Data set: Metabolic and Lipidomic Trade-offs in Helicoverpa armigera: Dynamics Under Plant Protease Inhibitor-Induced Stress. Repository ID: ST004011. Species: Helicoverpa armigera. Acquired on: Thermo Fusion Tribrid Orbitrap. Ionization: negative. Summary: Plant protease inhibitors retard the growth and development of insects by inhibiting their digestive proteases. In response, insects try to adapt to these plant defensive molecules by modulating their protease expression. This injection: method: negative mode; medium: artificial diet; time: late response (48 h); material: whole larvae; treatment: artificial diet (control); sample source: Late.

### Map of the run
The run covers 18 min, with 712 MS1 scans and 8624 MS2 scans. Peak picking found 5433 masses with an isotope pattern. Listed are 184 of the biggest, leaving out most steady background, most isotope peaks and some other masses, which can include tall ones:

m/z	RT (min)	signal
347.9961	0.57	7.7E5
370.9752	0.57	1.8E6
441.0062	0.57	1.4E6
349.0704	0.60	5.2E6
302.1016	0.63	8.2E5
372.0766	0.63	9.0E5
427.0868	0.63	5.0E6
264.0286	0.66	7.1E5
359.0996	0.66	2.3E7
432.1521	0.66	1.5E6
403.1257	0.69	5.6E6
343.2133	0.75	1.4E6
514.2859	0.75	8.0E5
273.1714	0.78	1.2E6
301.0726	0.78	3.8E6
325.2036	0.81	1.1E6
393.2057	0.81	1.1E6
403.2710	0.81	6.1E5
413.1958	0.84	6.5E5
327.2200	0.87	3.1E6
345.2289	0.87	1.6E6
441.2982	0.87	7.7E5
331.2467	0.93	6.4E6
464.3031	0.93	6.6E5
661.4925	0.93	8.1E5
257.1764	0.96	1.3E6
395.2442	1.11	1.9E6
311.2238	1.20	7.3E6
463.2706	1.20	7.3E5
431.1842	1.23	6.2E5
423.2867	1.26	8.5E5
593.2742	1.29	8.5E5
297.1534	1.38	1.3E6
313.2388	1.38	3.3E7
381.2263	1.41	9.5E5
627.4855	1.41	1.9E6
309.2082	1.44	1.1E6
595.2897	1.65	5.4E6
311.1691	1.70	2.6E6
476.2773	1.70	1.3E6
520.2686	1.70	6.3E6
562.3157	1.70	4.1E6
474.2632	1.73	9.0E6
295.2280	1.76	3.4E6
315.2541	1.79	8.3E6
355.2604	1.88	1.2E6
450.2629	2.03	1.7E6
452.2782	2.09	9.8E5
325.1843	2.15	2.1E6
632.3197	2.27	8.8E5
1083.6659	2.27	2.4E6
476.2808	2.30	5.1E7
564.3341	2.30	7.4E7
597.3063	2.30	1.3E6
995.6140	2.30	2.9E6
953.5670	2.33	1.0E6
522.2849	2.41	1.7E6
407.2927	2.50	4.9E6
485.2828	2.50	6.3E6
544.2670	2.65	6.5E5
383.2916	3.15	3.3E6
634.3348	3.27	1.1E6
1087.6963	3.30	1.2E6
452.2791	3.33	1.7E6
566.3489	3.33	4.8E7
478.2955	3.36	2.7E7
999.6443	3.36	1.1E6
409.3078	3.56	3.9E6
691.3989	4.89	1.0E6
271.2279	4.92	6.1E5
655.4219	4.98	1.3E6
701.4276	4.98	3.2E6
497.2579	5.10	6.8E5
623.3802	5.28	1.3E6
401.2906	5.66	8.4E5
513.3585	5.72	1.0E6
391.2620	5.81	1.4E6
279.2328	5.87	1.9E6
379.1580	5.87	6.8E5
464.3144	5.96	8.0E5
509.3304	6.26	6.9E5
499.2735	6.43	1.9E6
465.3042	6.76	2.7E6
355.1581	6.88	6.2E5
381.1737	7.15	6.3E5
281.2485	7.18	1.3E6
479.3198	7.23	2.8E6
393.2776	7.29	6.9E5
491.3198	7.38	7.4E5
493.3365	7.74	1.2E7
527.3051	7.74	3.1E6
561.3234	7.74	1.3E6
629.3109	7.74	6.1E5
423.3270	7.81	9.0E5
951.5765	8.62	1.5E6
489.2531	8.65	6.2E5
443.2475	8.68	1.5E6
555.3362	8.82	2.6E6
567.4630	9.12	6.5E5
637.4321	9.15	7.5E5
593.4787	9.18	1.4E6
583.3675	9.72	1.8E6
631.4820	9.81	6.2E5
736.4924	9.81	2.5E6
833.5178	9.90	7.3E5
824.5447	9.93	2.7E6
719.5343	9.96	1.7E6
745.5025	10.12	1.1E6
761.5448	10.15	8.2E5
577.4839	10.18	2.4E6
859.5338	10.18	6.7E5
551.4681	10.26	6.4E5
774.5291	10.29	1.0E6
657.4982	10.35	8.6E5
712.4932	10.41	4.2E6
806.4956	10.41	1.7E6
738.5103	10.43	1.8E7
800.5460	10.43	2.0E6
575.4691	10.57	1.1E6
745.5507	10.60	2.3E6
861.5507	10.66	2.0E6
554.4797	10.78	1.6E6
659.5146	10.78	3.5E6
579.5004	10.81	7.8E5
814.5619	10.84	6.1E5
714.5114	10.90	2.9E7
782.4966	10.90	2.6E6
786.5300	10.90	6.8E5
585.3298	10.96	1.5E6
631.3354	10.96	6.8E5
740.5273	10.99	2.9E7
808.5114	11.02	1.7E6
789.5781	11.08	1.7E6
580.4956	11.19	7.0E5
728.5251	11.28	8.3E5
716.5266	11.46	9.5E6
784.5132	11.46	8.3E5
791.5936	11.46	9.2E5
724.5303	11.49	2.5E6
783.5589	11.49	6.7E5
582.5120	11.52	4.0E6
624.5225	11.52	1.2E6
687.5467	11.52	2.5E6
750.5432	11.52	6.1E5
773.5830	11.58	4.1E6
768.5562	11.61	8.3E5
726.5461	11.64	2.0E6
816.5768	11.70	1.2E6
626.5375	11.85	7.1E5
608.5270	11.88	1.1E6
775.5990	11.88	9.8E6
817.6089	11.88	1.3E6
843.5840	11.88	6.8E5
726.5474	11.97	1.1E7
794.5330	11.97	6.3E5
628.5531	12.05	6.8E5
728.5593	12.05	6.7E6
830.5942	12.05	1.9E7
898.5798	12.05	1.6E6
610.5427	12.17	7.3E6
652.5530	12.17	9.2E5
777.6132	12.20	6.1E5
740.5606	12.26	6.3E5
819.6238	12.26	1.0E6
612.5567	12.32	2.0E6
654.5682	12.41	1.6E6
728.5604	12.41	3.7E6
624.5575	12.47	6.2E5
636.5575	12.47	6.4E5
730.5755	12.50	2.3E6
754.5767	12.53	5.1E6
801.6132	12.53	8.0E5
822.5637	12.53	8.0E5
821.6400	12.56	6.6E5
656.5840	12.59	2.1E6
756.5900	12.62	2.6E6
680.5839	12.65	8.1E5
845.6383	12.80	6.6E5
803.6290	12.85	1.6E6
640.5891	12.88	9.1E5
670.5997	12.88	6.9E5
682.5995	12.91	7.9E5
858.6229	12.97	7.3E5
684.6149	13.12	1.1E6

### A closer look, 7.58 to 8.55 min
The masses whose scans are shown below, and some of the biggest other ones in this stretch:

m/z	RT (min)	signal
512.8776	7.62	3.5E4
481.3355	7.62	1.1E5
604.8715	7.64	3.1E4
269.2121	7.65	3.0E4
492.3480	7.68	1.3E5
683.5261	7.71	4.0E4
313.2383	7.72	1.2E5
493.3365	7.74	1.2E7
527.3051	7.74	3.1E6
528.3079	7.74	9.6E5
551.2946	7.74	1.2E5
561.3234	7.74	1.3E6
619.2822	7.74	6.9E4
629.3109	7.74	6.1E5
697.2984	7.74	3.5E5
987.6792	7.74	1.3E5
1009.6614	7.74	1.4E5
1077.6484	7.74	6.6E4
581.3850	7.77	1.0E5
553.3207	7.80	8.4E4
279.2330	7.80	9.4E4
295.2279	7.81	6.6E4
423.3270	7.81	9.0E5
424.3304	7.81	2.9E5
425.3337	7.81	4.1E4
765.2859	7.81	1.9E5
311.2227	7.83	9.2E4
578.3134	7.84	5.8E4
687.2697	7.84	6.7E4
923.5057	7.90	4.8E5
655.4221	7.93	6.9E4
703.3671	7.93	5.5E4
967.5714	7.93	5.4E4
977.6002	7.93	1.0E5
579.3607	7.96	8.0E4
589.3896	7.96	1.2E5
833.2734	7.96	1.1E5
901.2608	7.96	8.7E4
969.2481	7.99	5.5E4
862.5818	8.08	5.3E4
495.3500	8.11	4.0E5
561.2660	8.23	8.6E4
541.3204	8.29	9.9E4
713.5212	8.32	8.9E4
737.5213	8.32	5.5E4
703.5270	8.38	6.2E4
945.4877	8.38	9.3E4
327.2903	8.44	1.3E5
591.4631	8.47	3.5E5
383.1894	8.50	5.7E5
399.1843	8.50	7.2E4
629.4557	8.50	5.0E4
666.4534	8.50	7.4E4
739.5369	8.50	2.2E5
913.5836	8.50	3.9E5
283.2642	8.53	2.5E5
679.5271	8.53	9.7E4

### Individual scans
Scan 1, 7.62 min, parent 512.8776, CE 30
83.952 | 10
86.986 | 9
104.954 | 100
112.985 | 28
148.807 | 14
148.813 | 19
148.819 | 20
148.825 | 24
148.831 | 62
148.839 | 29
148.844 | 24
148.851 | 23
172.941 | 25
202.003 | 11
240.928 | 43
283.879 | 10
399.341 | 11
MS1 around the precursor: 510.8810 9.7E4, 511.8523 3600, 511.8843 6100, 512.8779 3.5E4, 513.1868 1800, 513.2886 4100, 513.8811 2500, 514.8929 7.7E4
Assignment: Likely inorganic or metal-containing ion.

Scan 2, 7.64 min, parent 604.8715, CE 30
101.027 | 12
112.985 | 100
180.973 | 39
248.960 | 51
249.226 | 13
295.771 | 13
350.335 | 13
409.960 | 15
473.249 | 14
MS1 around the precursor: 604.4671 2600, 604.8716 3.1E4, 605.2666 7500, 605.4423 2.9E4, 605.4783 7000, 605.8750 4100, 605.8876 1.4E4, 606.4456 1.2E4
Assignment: Likely inorganic or metal-containing ion. The spectrum may be mixed.

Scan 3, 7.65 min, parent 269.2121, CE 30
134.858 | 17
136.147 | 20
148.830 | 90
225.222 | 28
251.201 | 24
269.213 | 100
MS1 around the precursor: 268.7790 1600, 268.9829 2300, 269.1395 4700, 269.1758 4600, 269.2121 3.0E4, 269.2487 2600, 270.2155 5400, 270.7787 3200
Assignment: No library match. No confident formula. Neutral losses: H2O to 251.201, CO2 to 225.222.

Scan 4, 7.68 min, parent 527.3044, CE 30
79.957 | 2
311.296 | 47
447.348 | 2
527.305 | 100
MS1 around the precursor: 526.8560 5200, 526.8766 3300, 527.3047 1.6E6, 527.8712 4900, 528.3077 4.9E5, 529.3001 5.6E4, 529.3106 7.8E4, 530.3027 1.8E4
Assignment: Ion C28H47O7S-, likely [M-H]- of C28H48O7S; structure open.
Peak assignments: 311.296: C20H39O2- | 527.305: precursor

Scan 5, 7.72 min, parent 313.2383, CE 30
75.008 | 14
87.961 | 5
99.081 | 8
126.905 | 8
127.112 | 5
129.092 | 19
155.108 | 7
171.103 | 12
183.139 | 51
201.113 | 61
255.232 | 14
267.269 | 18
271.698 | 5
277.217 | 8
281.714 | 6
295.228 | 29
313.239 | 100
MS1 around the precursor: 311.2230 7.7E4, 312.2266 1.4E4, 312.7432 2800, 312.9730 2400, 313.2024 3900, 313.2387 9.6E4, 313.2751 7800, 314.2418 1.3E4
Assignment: Ion formula C18H33O4-; adduct and structure open.
Peak assignments: 75.008: C2H3O3- | 99.081: C6H11O- | 127.112: C8H15O- | 129.092: C7H13O2- | 155.108: C9H15O2- | 171.103: C9H15O3- | 183.139: C11H19O2- | 201.113: C10H17O4- | 255.232: C16H31O2- (loss of C2H2O2) | 277.217: C18H29O2- (loss of 2 H2O) | 295.228: C18H31O3- (loss of H2O) | 313.239: precursor

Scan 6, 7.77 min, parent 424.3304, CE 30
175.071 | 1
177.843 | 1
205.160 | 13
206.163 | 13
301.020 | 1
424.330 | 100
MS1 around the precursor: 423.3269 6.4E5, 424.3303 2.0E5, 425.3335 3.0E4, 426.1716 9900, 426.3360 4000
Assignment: Ion formula C29H43O2-; adduct and structure open. What was isolated is the M+1 isotope of that ion.

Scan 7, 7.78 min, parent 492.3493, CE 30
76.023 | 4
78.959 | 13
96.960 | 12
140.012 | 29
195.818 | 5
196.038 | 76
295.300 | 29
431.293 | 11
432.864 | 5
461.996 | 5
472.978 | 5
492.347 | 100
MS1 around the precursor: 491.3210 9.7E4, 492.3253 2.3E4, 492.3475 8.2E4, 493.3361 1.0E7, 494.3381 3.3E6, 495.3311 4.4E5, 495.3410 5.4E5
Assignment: Ion formula C25H51NO6P-; adduct and structure open. Likely class: Glycerophospholipids.
Peak assignments: 78.959: O3P- | 140.012: C2H7NO4P- | 196.038: C5H11NO5P- | 295.300: C20H39O- | 431.293: C23H44O5P- (loss of C2H7NO) | 492.347: precursor

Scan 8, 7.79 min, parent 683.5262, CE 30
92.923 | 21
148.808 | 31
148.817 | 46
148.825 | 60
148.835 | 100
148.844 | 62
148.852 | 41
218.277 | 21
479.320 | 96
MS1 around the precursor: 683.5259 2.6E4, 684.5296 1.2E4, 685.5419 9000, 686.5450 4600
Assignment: Likely inorganic or metal-containing ion.

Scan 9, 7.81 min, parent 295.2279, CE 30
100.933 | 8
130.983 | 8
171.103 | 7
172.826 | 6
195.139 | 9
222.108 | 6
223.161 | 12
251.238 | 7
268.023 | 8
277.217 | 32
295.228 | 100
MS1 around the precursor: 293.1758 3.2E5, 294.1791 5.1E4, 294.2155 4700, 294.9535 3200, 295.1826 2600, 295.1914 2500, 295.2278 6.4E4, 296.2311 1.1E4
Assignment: Ion formula C18H31O3-; adduct and structure open. Likely class: Fatty Acyls.
Peak assignments: 171.103: C9H15O3- | 195.139: C12H19O2- | 251.238: C17H31O- (loss of CO2) | 277.217: C18H29O2- (loss of H2O) | 295.228: precursor

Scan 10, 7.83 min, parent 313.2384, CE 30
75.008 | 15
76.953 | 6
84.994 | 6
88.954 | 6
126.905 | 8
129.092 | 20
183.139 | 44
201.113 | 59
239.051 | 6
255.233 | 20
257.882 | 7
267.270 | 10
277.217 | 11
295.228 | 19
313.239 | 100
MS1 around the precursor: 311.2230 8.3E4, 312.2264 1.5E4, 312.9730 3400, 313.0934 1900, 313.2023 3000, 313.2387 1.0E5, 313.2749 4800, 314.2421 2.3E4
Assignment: Ion formula C18H33O4-; adduct and structure open. Likely class: Fatty Acyls.
Peak assignments: 75.008: C2H3O3- | 129.092: C7H13O2- | 183.139: C11H19O2- | 201.113: C10H17O4- | 255.233: C16H31O2- (loss of C2H2O2) | 277.217: C18H29O2- (loss of 2 H2O) | 295.228: C18H31O3- (loss of H2O) | 313.239: precursor

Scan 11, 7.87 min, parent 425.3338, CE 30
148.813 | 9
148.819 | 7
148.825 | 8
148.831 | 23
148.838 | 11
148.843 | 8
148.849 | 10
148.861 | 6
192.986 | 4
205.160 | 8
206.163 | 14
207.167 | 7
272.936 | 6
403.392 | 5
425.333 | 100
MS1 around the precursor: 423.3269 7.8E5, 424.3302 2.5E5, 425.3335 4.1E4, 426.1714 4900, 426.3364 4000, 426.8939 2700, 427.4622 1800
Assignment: Tentative composition C29H43O2-. What was isolated is the M+2 isotope of that ion.

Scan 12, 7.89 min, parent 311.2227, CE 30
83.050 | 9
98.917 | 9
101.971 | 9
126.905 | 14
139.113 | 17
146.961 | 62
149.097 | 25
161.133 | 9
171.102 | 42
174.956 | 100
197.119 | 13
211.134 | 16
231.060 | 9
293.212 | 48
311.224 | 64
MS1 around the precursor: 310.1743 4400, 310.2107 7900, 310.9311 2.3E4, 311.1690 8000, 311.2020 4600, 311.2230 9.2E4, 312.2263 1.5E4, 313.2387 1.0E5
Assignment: Tentative composition C18H31O4-.

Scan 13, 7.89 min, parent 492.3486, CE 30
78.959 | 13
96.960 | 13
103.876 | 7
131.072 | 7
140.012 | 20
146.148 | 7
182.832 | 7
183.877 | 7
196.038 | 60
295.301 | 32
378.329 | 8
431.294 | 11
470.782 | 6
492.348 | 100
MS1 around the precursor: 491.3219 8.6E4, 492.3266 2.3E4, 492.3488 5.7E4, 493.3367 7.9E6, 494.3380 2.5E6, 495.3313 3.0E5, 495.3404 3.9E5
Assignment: Ion formula C25H51NO6P-; adduct and structure open. Likely class: Glycerophospholipids.
Peak assignments: 78.959: O3P- | 140.012: C2H7NO4P- | 196.038: C5H11NO5P- | 295.301: C20H39O- | 431.294: C23H44O5P- (loss of C2H7NO) | 492.348: precursor

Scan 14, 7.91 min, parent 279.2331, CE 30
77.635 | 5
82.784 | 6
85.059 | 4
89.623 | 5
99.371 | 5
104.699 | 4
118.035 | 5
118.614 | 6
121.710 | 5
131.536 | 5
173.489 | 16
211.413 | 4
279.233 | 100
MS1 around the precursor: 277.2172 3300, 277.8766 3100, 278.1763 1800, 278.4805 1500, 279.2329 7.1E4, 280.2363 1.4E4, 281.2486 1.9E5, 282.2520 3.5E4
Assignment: Tentative composition C18H31O2-. This scan alone may not settle the call.

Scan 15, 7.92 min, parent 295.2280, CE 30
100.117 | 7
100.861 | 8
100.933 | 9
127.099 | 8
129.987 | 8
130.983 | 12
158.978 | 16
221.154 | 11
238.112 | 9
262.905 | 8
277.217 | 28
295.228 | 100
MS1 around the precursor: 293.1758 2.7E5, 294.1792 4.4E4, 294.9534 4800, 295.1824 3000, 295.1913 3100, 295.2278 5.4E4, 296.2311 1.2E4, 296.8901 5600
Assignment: Tentative composition C18H31O3-.

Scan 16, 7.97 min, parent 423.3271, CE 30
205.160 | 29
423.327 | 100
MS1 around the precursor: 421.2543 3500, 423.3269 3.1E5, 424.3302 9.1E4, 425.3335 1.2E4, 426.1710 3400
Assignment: Ion C29H43O2-, likely [M-H]- of C29H44O2; structure open.
Structure candidates for C29H44O2 [M-H]-, most likely first: 19% CC(C)(C)c1cc(Cc2cc(C(C)(C)C)cc(C(C)(C)C)c2O)c(O)c(C(C)(C)C)c1 | 6% Antioxidant 702, CC(C)(C)c1cc(Cc2cc(C(C)(C)C)c(O)c(C(C)(C)C)c2)cc(C(C)(C)C)c1O | 6% CC(C)(C)CC(C)(C)c1ccc(O)c(Cc2cc(C(C)(C)CC(C)(C)C)ccc2O)c1 | 6% CC(C)CCCCCc1ccc(O)c(Cc2cc(CCCCCC(C)C)ccc2O)c1 | 6% 2-[(2-hydroxy-4-octylphenyl)methyl]-5-octylphenol, CCCCCCCCc1ccc(Cc2ccc(CCCCCCCC)cc2O)c(O)c1 | 57% something else
Peak assignments: 205.160: C14H21O- | 423.327: precursor

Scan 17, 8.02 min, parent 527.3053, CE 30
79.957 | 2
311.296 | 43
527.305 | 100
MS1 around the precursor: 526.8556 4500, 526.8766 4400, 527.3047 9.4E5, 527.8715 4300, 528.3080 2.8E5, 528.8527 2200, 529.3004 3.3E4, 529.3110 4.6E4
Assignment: Ion C28H47O7S-, likely [M-H]- of C28H48O7S; structure open.
Peak assignments: 311.296: C20H39O2- | 527.305: precursor

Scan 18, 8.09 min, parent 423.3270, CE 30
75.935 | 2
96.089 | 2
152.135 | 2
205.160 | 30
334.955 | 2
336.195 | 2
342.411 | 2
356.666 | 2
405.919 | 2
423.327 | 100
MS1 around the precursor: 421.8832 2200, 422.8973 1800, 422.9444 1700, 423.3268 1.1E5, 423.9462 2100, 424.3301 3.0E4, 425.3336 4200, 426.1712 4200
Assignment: Ion C29H43O2-, likely [M-H]- of C29H44O2; structure open. Likely class: Benzene and substituted derivatives.
Peak assignments: 205.160: C14H21O- | 423.327: precursor

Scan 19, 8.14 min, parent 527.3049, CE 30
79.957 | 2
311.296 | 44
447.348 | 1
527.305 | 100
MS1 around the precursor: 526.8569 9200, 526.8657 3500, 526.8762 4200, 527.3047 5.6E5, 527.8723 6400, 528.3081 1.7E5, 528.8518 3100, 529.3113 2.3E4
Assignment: Ion C28H47O7S-, likely [M-H]- of C28H48O7S; structure open.
Peak assignments: 311.296: C20H39O2- | 527.305: precursor

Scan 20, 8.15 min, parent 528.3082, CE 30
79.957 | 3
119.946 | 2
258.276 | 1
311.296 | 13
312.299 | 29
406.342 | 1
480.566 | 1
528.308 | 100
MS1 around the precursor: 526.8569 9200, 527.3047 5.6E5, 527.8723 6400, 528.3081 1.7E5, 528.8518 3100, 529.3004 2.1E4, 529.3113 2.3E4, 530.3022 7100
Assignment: Tentative composition C28H47O7S-. What was isolated is the M+1 isotope of that ion.

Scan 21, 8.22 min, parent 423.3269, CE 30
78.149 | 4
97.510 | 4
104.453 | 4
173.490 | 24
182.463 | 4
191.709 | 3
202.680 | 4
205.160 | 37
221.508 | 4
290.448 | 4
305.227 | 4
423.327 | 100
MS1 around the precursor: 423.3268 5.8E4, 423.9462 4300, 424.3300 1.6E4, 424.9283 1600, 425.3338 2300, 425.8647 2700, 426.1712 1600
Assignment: Ion formula C29H43O2-; adduct and structure open. This scan alone may not settle the call.

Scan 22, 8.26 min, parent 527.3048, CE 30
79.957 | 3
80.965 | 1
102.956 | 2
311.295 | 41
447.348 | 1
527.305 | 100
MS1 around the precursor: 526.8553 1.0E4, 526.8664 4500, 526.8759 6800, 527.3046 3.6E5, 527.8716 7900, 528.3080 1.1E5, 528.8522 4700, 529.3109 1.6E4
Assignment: Ion C28H47O7S-, likely [M-H]- of C28H48O7S; structure open.
Peak assignments: 311.295: C20H39O2- | 527.305: precursor

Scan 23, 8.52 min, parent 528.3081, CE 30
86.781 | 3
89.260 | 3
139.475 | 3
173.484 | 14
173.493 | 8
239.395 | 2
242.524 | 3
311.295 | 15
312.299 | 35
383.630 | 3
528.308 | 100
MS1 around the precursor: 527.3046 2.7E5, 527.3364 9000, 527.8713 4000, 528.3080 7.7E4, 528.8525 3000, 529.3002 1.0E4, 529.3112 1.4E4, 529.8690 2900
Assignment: Tentative composition C28H47O7S-. What was isolated is the M+1 isotope of that ion.

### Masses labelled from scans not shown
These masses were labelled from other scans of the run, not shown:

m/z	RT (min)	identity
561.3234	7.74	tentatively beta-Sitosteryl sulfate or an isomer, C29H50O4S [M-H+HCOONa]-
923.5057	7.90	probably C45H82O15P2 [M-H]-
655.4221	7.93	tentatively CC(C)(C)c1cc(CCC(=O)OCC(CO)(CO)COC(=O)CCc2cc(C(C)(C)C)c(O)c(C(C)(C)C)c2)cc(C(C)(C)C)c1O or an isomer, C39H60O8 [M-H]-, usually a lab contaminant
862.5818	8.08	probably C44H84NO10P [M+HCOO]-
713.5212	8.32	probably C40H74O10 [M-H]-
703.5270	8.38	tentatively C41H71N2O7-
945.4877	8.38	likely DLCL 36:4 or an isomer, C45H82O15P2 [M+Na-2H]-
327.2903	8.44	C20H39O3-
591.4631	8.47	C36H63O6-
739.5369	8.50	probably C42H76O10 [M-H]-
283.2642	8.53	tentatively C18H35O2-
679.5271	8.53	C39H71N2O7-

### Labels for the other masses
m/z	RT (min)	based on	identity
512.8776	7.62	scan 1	probably an inorganic or metal-containing ion
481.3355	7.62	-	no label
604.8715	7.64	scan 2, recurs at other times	probably an inorganic or metal-containing ion (perhaps background, or a peak's tail)
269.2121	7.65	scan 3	no label
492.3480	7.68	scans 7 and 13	C25H51NO6P-
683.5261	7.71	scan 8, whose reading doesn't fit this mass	no label
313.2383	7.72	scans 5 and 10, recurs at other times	C18H33O4- (perhaps background, or a peak's tail)
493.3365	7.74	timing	probably [M-H]- of the molecule that gives 561.3234 (tentatively beta-Sitosteryl sulfate or an isomer)
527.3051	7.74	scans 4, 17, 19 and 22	probably C28H48O7S [M-H]-
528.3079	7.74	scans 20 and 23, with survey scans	probably an isotope peak of 527.3051
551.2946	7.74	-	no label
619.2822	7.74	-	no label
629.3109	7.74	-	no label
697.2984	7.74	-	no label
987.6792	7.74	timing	probably [2M-H]- of the molecule that gives 561.3234 (tentatively beta-Sitosteryl sulfate or an isomer)
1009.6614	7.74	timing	probably [2M+Na-2H]- of the molecule that gives 561.3234 (tentatively beta-Sitosteryl sulfate or an isomer)
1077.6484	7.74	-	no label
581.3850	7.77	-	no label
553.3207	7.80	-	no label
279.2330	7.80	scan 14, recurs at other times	tentatively C18H31O2- (perhaps background, or a peak's tail)
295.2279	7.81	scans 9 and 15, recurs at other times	C18H31O3- (perhaps background, or a peak's tail)
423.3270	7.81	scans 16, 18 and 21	probably C29H44O2 [M-H]-
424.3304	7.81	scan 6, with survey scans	probably an isotope peak of 423.3270
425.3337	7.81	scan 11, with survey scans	probably an isotope peak of 423.3270
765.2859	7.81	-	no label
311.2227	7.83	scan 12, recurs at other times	tentatively C18H31O4- (perhaps background, or a peak's tail)
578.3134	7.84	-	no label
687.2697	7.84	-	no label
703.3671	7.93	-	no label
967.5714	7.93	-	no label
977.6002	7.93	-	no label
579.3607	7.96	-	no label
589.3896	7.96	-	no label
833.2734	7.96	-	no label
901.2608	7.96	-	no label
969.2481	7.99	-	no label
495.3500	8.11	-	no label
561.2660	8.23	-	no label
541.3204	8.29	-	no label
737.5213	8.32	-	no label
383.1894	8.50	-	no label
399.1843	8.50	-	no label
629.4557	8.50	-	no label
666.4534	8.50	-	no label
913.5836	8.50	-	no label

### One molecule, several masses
- At 7.74 min, 4 masses probably come from one molecule, tentatively beta-Sitosteryl sulfate or an isomer (C29H50O4S): 561.3234 [M-H+HCOONa]-, 493.3365 [M-H]-, 987.6792 [2M-H]- and 1009.6614 [2M+Na-2H]-.